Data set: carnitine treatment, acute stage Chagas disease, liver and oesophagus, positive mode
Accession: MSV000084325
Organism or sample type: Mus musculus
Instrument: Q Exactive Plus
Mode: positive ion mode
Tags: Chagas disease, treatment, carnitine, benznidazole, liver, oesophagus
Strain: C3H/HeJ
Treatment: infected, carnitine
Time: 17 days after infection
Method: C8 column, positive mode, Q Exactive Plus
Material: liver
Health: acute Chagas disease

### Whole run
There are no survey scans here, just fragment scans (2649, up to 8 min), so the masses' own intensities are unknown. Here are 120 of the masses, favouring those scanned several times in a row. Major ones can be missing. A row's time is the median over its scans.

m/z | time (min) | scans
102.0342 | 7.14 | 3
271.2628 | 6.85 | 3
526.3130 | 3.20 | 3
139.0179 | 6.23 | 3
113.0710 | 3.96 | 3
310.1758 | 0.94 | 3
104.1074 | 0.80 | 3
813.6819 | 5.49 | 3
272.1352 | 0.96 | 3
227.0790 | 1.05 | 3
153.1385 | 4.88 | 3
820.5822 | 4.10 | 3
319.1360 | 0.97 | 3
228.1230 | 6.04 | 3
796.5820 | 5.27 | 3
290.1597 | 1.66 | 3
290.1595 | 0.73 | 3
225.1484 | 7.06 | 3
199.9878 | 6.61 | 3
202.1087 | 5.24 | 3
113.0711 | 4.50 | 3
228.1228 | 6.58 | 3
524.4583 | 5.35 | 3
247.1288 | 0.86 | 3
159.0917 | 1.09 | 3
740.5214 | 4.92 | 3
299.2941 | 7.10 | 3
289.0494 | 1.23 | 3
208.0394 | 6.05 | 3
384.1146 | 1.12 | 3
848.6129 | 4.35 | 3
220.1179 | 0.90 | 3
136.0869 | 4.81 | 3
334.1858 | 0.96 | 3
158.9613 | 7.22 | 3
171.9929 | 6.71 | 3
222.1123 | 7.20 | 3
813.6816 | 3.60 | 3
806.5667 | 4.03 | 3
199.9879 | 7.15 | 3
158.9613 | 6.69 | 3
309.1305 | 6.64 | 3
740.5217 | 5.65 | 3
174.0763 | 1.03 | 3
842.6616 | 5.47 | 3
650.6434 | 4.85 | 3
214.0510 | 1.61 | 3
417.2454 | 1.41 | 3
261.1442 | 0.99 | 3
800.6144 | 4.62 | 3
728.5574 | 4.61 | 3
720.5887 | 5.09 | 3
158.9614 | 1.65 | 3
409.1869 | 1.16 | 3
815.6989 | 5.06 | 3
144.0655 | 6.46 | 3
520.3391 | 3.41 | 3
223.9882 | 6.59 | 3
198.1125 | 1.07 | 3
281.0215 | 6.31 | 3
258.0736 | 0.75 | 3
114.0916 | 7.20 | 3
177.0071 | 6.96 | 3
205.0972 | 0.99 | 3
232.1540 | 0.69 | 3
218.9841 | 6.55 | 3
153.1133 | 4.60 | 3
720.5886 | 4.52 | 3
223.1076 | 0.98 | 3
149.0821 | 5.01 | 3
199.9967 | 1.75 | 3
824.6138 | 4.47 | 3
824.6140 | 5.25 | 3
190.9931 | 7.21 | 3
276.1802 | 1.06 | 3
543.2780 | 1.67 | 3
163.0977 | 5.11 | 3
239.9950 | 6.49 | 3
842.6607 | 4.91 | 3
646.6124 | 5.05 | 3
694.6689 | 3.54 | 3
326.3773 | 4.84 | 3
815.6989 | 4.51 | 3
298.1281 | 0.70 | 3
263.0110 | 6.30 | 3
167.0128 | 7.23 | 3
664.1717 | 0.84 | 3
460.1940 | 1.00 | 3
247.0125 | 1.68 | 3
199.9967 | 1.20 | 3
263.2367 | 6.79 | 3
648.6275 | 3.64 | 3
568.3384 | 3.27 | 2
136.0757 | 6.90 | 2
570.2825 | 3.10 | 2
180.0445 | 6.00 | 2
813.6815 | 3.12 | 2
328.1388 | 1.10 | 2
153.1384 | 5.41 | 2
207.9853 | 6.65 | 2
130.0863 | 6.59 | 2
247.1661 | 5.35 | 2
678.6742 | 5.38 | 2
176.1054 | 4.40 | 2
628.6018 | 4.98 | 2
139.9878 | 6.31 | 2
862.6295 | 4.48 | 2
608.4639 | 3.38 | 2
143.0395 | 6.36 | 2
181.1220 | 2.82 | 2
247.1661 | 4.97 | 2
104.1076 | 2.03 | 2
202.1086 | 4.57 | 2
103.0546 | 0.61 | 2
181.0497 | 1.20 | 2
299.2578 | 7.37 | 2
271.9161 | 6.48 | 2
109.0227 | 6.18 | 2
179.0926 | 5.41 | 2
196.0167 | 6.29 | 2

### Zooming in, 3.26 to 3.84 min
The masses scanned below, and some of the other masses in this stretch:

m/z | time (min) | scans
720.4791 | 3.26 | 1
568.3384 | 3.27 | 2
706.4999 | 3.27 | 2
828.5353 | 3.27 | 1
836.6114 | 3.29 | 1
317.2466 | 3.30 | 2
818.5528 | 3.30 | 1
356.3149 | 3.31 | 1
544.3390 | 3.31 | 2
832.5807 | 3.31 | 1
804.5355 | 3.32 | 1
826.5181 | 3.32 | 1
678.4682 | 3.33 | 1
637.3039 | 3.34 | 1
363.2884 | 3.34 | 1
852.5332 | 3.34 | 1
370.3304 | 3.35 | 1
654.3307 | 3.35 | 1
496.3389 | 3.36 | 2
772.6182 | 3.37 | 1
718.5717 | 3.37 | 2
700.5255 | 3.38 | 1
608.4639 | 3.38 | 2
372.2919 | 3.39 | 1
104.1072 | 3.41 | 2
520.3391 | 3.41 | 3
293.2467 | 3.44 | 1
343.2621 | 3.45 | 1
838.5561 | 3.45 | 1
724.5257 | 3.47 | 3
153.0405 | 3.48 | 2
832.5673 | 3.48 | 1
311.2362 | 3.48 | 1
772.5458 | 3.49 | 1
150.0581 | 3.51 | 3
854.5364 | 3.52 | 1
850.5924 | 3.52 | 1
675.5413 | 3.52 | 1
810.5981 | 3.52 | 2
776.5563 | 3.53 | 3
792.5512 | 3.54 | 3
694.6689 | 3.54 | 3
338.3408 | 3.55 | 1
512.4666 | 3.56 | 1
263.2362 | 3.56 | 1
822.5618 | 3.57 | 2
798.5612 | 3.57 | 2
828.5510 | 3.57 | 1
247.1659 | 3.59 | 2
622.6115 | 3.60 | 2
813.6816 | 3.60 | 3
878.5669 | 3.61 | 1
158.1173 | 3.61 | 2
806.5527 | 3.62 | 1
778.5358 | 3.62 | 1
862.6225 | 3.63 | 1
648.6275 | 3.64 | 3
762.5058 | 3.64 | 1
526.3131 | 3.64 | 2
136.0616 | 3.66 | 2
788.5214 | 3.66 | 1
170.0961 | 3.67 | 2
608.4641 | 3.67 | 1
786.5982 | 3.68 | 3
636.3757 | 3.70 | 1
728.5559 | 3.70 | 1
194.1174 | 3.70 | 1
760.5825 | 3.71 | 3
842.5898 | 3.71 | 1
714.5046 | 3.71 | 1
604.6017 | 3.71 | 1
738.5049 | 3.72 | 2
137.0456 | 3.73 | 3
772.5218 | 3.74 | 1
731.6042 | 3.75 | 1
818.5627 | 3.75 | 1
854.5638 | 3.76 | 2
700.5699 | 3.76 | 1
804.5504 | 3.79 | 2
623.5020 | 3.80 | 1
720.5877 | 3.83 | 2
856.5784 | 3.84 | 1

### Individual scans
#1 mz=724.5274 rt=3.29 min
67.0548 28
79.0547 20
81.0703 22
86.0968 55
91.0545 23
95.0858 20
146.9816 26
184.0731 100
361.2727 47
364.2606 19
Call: The ion is C41H75NO7P+.
Peak assignments:
  67.0548 C5H7+
  79.0547 C6H7+
  81.0703 C6H9+
  86.0968 C5H12N+
  91.0545 C7H7+
  95.0858 C7H11+
  184.0731 C5H15NO4P+
  361.2727 C23H37O3+
  364.2606 C18H39NO4P+

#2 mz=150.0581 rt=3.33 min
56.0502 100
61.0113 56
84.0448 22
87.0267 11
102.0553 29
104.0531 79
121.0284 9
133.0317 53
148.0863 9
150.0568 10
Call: [M+H]+ of Methionine (C5H11NO2S); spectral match. CSCCC(N)C(=O)O.
Peak assignments:
  56.0502 C3H6N+
  61.0113 C2H5S+
  84.0448 C4H6NO+
  87.0267 C4H7S+
  102.0553 C4H8NO2+
  104.0531 C4H10NS+
  133.0317 C5H9O2S+
  150.0568 C5H12NO2S+ precursor

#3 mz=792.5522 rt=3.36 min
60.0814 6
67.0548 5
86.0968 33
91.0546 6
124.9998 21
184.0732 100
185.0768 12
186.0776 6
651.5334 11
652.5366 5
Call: The ion is C45H79NO8P+.
Peak assignments:
  60.0814 C3H10N+
  67.0548 C5H7+
  86.0968 C5H12N+
  91.0546 C7H7+
  124.9998 C2H6O4P+
  184.0732 C5H15NO4P+

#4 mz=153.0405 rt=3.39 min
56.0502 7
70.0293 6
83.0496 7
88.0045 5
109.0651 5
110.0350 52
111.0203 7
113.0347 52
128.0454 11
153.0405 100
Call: Ion C5H5N4O2+, likely [M+H]+ of C5H4N4O2; structure open.
Peak assignments:
  70.0293 C3H4NO+
  110.0350 C4H4N3O+
  113.0347 C4H5N2O2+
  153.0405 C5H5N4O2+ precursor
Ranked candidates for C5H4N4O2 [M+H]+:
  Oxypurinol, O=c1nc2[nH][nH]cc-2c(=O)[nH]1 13%
  9-hydroxy-7H-purin-8-one, O=c1[nH]c2cncnc2n1O 7%
  3-hydroxy-7H-purin-6-one, O=c1ncn(O)c2nc[nH]c12 4%
  other 76%

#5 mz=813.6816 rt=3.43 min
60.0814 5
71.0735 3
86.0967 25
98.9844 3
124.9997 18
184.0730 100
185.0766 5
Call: SM 42:2;O2, C47H93N2O6P, [M+H]+; sphingomyelin by its class-specific fragments.
Peak assignments:
  60.0814 C3H10N+
  86.0967 C5H12N+
  124.9997 C2H6O4P+
  184.0730 C5H15NO4P+

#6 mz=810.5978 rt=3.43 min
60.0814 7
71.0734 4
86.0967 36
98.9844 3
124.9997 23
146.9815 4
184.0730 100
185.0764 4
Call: Ion C46H85NO8P+, likely [M+H]+ of C46H84NO8P; structure open.
Peak assignments:
  60.0814 C3H10N+
  86.0967 C5H12N+
  124.9997 C2H6O4P+
  184.0730 C5H15NO4P+

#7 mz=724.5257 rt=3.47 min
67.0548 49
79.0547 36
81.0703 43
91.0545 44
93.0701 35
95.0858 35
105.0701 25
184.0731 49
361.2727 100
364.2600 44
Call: The ion is C41H75NO7P+.
Peak assignments:
  67.0548 C5H7+
  79.0547 C6H7+
  81.0703 C6H9+
  91.0545 C7H7+
  93.0701 C7H9+
  95.0858 C7H11+
  105.0701 C8H9+
  184.0731 C5H15NO4P+
  361.2727 C23H37O3+
  364.2600 C18H39NO4P+

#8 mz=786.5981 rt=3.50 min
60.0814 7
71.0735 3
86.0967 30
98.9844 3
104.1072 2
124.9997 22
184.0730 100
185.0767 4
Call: PC 36:2, C44H84NO8P, [M+H]+; phosphatidylcholine by its class-specific fragments.
Peak assignments:
  60.0814 C3H10N+
  86.0967 C5H12N+
  124.9997 C2H6O4P+
  184.0730 C5H15NO4P+

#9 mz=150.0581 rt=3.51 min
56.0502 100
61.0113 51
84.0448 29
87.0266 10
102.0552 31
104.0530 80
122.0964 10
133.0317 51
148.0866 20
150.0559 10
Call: Tentative: Methionine (C5H11NO2S, [M+H]+), O=C(O)C(N)CCSC, or a close isomer.
Peak assignments:
  56.0502 C3H6N+
  61.0113 C2H5S+
  84.0448 C4H6NO+
  87.0266 C4H7S+
  102.0552 C4H8NO2+
  104.0530 C4H10NS+
  133.0317 C5H9O2S+

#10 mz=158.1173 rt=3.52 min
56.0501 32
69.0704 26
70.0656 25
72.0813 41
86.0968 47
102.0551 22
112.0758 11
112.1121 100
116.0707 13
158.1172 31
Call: Ion C8H16NO2+, likely [M+H]+ of C8H15NO2; structure open.
Peak assignments:
  56.0501 C3H6N+
  69.0704 C5H9+
  70.0656 C4H8N+
  72.0813 C4H10N+
  86.0968 C5H12N+
  102.0551 C4H8NO2+
  112.0758 C6H10NO+
  112.1121 C7H14N+
  116.0707 C5H10NO2+
  158.1172 C8H16NO2+ precursor
Ranked candidates for C8H15NO2 [M+H]+:
  2-(ethenylamino)-4-methylpentanoic acid, C=CNC(CC(C)C)C(=O)O 13%
  2-methyl-4-(2-methylpropyl)-1,3-oxazolidin-5-one, CC(C)CC1NC(C)OC1=O 4%
  other 83%

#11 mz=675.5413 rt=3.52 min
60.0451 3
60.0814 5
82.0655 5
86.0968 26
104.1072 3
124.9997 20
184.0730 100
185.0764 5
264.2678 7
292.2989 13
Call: Lipid: SM 32:1;O2 (C37H75N2O6P, [M+H]+).
Peak assignments:
  60.0814 C3H10N+
  82.0655 C5H8N+
  86.0968 C5H12N+
  124.9997 C2H6O4P+
  184.0730 C5H15NO4P+
  264.2678 C18H34N+
  292.2989 C20H38N+

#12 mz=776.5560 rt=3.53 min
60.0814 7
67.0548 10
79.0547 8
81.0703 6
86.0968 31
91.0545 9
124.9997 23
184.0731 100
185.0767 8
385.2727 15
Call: Ion formula probably C45H79NO7P+.
Peak assignments:
  60.0814 C3H10N+
  67.0548 C5H7+
  79.0547 C6H7+
  81.0703 C6H9+
  86.0968 C5H12N+
  91.0545 C7H7+
  124.9997 C2H6O4P+
  184.0731 C5H15NO4P+

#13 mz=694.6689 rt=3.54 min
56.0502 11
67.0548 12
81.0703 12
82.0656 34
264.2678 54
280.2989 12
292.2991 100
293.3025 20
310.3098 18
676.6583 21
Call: Ion C44H88NO4+, likely [M+H]+ of C44H87NO4; structure open.
Peak assignments:
  56.0502 C3H6N+
  67.0548 C5H7+
  81.0703 C6H9+
  82.0656 C5H8N+
  264.2678 C18H34N+
  280.2989 C19H38N+
  292.2991 C20H38N+
  310.3098 C20H40NO+
  676.6583 C44H86NO3+

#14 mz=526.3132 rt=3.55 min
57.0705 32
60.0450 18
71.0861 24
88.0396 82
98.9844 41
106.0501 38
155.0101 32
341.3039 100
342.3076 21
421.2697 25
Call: Lipid LPS 18:0 (C24H48NO9P, [M+H]+); chains and positions are not fixed.
Peak assignments:
  57.0705 C4H9+
  60.0450 C2H6NO+
  71.0861 C5H11+
  88.0396 C3H6NO2+
  98.9844 H4O4P+
  106.0501 C3H8NO3+
  155.0101 C3H8O5P+
  341.3039 C21H41O3+
  421.2697 C21H42O6P+

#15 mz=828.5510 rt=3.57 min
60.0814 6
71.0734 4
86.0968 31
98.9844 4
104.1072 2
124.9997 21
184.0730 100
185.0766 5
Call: Lipid: PC 40:9 (C48H78NO8P, [M+H]+).
Peak assignments:
  60.0814 C3H10N+
  86.0968 C5H12N+
  124.9997 C2H6O4P+
  184.0730 C5H15NO4P+

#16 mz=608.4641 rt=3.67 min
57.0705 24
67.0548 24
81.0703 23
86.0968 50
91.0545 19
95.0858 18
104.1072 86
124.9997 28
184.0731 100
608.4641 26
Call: Lipid: LPC 24:0 (C32H66NO7P, [M+H]+).
Peak assignments:
  57.0705 C4H9+
  67.0548 C5H7+
  81.0703 C6H9+
  86.0968 C5H12N+
  91.0545 C7H7+
  95.0858 C7H11+
  104.1072 C5H14NO+
  124.9997 C2H6O4P+
  184.0731 C5H15NO4P+
  608.4641 C32H67NO7P+ precursor

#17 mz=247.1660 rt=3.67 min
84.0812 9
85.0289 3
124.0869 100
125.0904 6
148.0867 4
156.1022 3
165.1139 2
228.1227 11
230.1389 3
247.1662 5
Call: The ion is C12H19N6+.
Peak assignments:
  84.0812 C5H10N+
  124.0869 C6H10N3+
  148.0867 C8H10N3+
  247.1662 C12H19N6+ precursor

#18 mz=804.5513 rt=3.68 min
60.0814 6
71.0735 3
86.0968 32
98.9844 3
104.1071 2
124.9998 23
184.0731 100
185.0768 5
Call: Fragments are those of a phosphatidylcholine. Mass fits PC 38:7, C46H78NO8P, as [M+H]+.
Peak assignments:
  60.0814 C3H10N+
  86.0968 C5H12N+
  124.9998 C2H6O4P+
  184.0731 C5H15NO4P+

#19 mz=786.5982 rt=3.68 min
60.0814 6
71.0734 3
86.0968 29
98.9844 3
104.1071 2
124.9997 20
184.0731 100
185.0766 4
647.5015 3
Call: Level 3: PC 36:2 | C44H84NO8P | [M+H]+.
Peak assignments:
  60.0814 C3H10N+
  86.0968 C5H12N+
  124.9997 C2H6O4P+
  184.0731 C5H15NO4P+

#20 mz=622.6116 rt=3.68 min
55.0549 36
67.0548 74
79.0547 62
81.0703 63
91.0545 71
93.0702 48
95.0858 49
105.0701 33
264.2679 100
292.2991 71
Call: Level 3: Cer 40:1;O2 | C40H79NO3 | [M+H]+. Only the total of carbons and double bonds is known.
Peak assignments:
  55.0549 C4H7+
  67.0548 C5H7+
  79.0547 C6H7+
  81.0703 C6H9+
  91.0545 C7H7+
  93.0702 C7H9+
  95.0858 C7H11+
  105.0701 C8H9+
  264.2679 C18H34N+
  292.2991 C20H38N+

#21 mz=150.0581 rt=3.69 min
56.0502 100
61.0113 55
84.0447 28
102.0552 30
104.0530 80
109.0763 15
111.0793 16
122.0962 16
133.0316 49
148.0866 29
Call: Level 3: C5H11NO2S | [M+H]+ | Methionine or isomer | CSCCC(N)C(=O)O.
Peak assignments:
  56.0502 C3H6N+
  61.0113 C2H5S+
  84.0447 C4H6NO+
  102.0552 C4H8NO2+
  104.0530 C4H10NS+
  133.0316 C5H9O2S+

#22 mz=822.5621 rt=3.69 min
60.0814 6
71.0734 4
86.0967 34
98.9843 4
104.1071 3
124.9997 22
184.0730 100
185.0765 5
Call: Ion C46H81NO9P+, likely [M+H]+ of C46H80NO9P; structure open. Likely class: Glycerophospholipids.
Peak assignments:
  60.0814 C3H10N+
  86.0967 C5H12N+
  124.9997 C2H6O4P+
  184.0730 C5H15NO4P+

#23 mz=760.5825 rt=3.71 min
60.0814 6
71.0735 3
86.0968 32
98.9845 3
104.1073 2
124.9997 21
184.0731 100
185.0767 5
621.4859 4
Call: Level 3: PC 34:1 | C42H82NO8P | [M+H]+.
Peak assignments:
  60.0814 C3H10N+
  86.0968 C5H12N+
  124.9997 C2H6O4P+
  184.0731 C5H15NO4P+
  621.4859 C34H70O7P+

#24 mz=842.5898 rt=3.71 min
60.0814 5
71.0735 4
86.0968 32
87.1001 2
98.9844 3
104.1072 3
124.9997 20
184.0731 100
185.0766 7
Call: Tentatively the lipid PC 38:4;O2 (C46H84NO10P, [M+H]+).
Peak assignments:
  60.0814 C3H10N+
  86.0968 C5H12N+
  124.9997 C2H6O4P+
  184.0731 C5H15NO4P+

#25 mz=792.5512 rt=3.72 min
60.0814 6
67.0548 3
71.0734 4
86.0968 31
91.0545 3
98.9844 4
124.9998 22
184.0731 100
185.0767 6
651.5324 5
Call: The ion is C45H79NO8P+.
Peak assignments:
  60.0814 C3H10N+
  86.0968 C5H12N+
  124.9998 C2H6O4P+
  184.0731 C5H15NO4P+

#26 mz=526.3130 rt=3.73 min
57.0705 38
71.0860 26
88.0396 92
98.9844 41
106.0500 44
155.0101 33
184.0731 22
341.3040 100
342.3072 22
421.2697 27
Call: Tentatively the lipid LPS 18:0 (C24H48NO9P, [M+H]+). This scan alone may not settle the call.
Peak assignments:
  57.0705 C4H9+
  71.0860 C5H11+
  88.0396 C3H6NO2+
  98.9844 H4O4P+
  106.0500 C3H8NO3+
  155.0101 C3H8O5P+
  184.0731 C5H15NO4P+
  341.3040 C21H41O3+
  421.2697 C21H42O6P+

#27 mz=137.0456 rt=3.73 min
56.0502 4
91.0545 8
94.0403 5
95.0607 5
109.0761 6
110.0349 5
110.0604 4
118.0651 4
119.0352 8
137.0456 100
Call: Ion C5H5N4O+, likely [M+H]+ of C5H4N4O; structure open.

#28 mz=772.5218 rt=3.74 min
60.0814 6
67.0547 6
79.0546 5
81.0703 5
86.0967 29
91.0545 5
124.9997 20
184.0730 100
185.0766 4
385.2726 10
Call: Small ions: 86.0967 C5H12N+, 67.0547 C5H7+, 60.0814 C3H10N+.

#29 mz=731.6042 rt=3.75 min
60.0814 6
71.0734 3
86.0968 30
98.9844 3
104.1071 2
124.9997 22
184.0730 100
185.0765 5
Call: Lipid: SM 36:1;O2 (C41H83N2O6P, [M+H]+).
Peak assignments:
  60.0814 C3H10N+
  86.0968 C5H12N+
  124.9997 C2H6O4P+
  184.0730 C5H15NO4P+

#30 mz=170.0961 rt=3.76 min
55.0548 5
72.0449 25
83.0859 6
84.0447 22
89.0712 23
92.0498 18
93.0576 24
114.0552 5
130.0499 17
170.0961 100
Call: The ion is C12H12N+.

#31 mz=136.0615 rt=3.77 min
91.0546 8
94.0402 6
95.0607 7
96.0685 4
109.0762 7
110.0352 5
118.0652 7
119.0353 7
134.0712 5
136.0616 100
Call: The ion is C5H6N5+.

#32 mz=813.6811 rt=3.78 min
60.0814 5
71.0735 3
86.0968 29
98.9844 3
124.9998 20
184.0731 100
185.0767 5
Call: sphingomyelin; SM 42:2;O2; C47H93N2O6P; [M+H]+.
Peak assignments:
  60.0814 C3H10N+
  86.0968 C5H12N+
  124.9998 C2H6O4P+
  184.0731 C5H15NO4P+

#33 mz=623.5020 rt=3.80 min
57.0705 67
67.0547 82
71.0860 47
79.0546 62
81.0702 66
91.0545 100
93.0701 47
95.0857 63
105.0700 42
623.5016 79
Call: Ion formula probably C41H67O4+.
Peak assignments:
  57.0705 C4H9+
  67.0547 C5H7+
  71.0860 C5H11+
  79.0546 C6H7+
  81.0702 C6H9+
  91.0545 C7H7+
  93.0701 C7H9+
  95.0857 C7H11+
  105.0700 C8H9+
  623.5016 C41H67O4+ precursor

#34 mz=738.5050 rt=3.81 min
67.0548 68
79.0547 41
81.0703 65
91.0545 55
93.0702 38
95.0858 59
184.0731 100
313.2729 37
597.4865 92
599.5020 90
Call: The ion is C41H73NO8P+.
Peak assignments:
  67.0548 C5H7+
  79.0547 C6H7+
  81.0703 C6H9+
  91.0545 C7H7+
  93.0702 C7H9+
  95.0858 C7H11+
  184.0731 C5H15NO4P+
  313.2729 C19H37O3+
  599.5020 C39H67O4+

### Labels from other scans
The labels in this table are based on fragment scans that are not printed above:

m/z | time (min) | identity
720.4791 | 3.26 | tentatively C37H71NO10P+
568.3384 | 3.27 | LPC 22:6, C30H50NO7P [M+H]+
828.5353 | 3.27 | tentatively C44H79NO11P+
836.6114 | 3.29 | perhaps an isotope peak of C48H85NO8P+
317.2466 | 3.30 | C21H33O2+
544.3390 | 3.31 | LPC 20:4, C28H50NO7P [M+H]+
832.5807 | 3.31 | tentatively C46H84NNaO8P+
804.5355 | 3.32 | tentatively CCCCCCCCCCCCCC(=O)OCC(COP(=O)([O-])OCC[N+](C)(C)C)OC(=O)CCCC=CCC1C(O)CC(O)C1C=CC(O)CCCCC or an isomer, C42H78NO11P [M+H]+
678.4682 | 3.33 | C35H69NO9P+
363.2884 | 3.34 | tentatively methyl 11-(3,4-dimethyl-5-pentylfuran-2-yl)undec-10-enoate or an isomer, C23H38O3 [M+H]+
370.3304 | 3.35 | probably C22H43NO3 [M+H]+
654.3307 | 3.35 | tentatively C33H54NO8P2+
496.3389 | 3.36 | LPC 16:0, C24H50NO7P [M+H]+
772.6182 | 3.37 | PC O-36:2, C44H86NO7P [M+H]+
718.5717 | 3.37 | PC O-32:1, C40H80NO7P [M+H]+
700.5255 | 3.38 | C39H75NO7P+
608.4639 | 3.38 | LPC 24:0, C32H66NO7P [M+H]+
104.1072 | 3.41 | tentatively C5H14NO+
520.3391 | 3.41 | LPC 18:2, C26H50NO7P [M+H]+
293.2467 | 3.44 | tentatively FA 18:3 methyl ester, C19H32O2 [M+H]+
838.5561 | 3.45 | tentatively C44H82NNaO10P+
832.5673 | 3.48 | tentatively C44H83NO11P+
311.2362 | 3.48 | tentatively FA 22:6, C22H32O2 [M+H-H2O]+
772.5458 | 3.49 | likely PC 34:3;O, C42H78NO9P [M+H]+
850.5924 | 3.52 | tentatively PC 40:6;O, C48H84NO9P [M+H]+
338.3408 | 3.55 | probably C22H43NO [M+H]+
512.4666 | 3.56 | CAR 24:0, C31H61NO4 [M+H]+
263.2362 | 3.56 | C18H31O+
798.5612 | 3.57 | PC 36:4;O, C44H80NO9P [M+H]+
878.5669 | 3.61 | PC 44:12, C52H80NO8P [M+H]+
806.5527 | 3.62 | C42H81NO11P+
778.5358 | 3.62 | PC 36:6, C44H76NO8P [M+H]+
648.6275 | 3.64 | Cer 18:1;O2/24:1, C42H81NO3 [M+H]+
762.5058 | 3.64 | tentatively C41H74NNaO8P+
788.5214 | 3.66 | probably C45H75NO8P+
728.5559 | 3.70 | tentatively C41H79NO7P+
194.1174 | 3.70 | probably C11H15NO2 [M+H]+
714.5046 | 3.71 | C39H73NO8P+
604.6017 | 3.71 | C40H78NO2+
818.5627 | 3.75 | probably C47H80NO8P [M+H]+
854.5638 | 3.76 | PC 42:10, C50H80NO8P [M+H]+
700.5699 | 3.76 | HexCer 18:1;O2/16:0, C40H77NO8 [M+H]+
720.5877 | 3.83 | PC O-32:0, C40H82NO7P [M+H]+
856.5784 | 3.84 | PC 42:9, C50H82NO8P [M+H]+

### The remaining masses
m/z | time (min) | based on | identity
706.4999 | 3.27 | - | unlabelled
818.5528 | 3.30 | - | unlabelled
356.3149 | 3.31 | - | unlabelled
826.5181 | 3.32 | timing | probably [M+Na]+ of the molecule that gives 804.5355 (C42H78NO11P)
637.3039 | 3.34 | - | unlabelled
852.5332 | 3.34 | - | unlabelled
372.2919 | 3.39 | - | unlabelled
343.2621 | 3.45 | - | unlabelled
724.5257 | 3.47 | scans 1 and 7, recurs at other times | C41H75NO7P+ (perhaps background, or a peak's tail)
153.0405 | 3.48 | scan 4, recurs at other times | probably C5H4N4O2 [M+H]+ (perhaps background, or a peak's tail)
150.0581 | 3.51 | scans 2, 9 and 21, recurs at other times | putatively Methionine, C5H11NO2S [M+H]+ (perhaps background, or a peak's tail)
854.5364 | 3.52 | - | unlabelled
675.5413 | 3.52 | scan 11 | SM 32:1;O2, C37H75N2O6P [M+H]+
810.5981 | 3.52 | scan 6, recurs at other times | probably C46H84NO8P [M+H]+ (perhaps background, or a peak's tail)
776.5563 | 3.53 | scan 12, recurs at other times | tentatively C45H79NO7P+ (perhaps background, or a peak's tail)
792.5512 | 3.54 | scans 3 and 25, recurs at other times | C45H79NO8P+ (perhaps background, or a peak's tail)
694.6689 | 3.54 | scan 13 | probably C44H87NO4 [M+H]+
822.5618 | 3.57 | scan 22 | probably C46H80NO9P [M+H]+
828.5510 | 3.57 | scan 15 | PC 40:9, C48H78NO8P [M+H]+
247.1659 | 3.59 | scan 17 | C12H19N6+
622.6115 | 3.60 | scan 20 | Cer 40:1;O2, C40H79NO3 [M+H]+
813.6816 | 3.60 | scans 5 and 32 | SM 42:2;O2, C47H93N2O6P [M+H]+
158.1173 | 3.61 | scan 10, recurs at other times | probably C8H15NO2 [M+H]+ (perhaps background, or a peak's tail)
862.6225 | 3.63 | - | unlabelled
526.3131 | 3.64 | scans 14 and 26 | LPS 18:0, C24H48NO9P [M+H]+
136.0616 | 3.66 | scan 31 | probably C5H6N5+
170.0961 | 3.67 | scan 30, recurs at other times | probably C12H12N+ (perhaps background, or a peak's tail)
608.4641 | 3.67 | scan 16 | LPC 24:0, C32H66NO7P [M+H]+
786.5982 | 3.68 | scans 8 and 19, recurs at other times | PC 36:2, C44H84NO8P [M+H]+ (perhaps background, or a peak's tail)
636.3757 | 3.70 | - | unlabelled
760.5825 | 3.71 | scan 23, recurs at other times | PC 34:1, C42H82NO8P [M+H]+ (perhaps background, or a peak's tail)
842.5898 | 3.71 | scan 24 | tentatively PC 38:4;O2, C46H84NO10P [M+H]+
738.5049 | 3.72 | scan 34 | C41H73NO8P+
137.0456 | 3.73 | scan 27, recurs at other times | probably C5H4N4O [M+H]+ (perhaps background, or a peak's tail)
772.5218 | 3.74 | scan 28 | unlabelled
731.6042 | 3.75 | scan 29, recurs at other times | SM 36:1;O2, C41H83N2O6P [M+H]+ (perhaps background, or a peak's tail)
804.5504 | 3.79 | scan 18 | PC 38:7, C46H78NO8P [M+H]+
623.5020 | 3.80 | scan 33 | tentatively C41H67O4+

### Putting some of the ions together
- At 3.32 min, 2 masses probably come from one molecule, tentatively CCCCCCCCCCCCCC(=O)OCC(COP(=O)([O-])OCC[N+](C)(C)C)OC(=O)CCCC=CCC1C(O)CC(O)C1C=CC(O)CCCCC or an isomer (C42H78NO11P): 804.5355 [M+H]+ and 826.5181 [M+Na]+.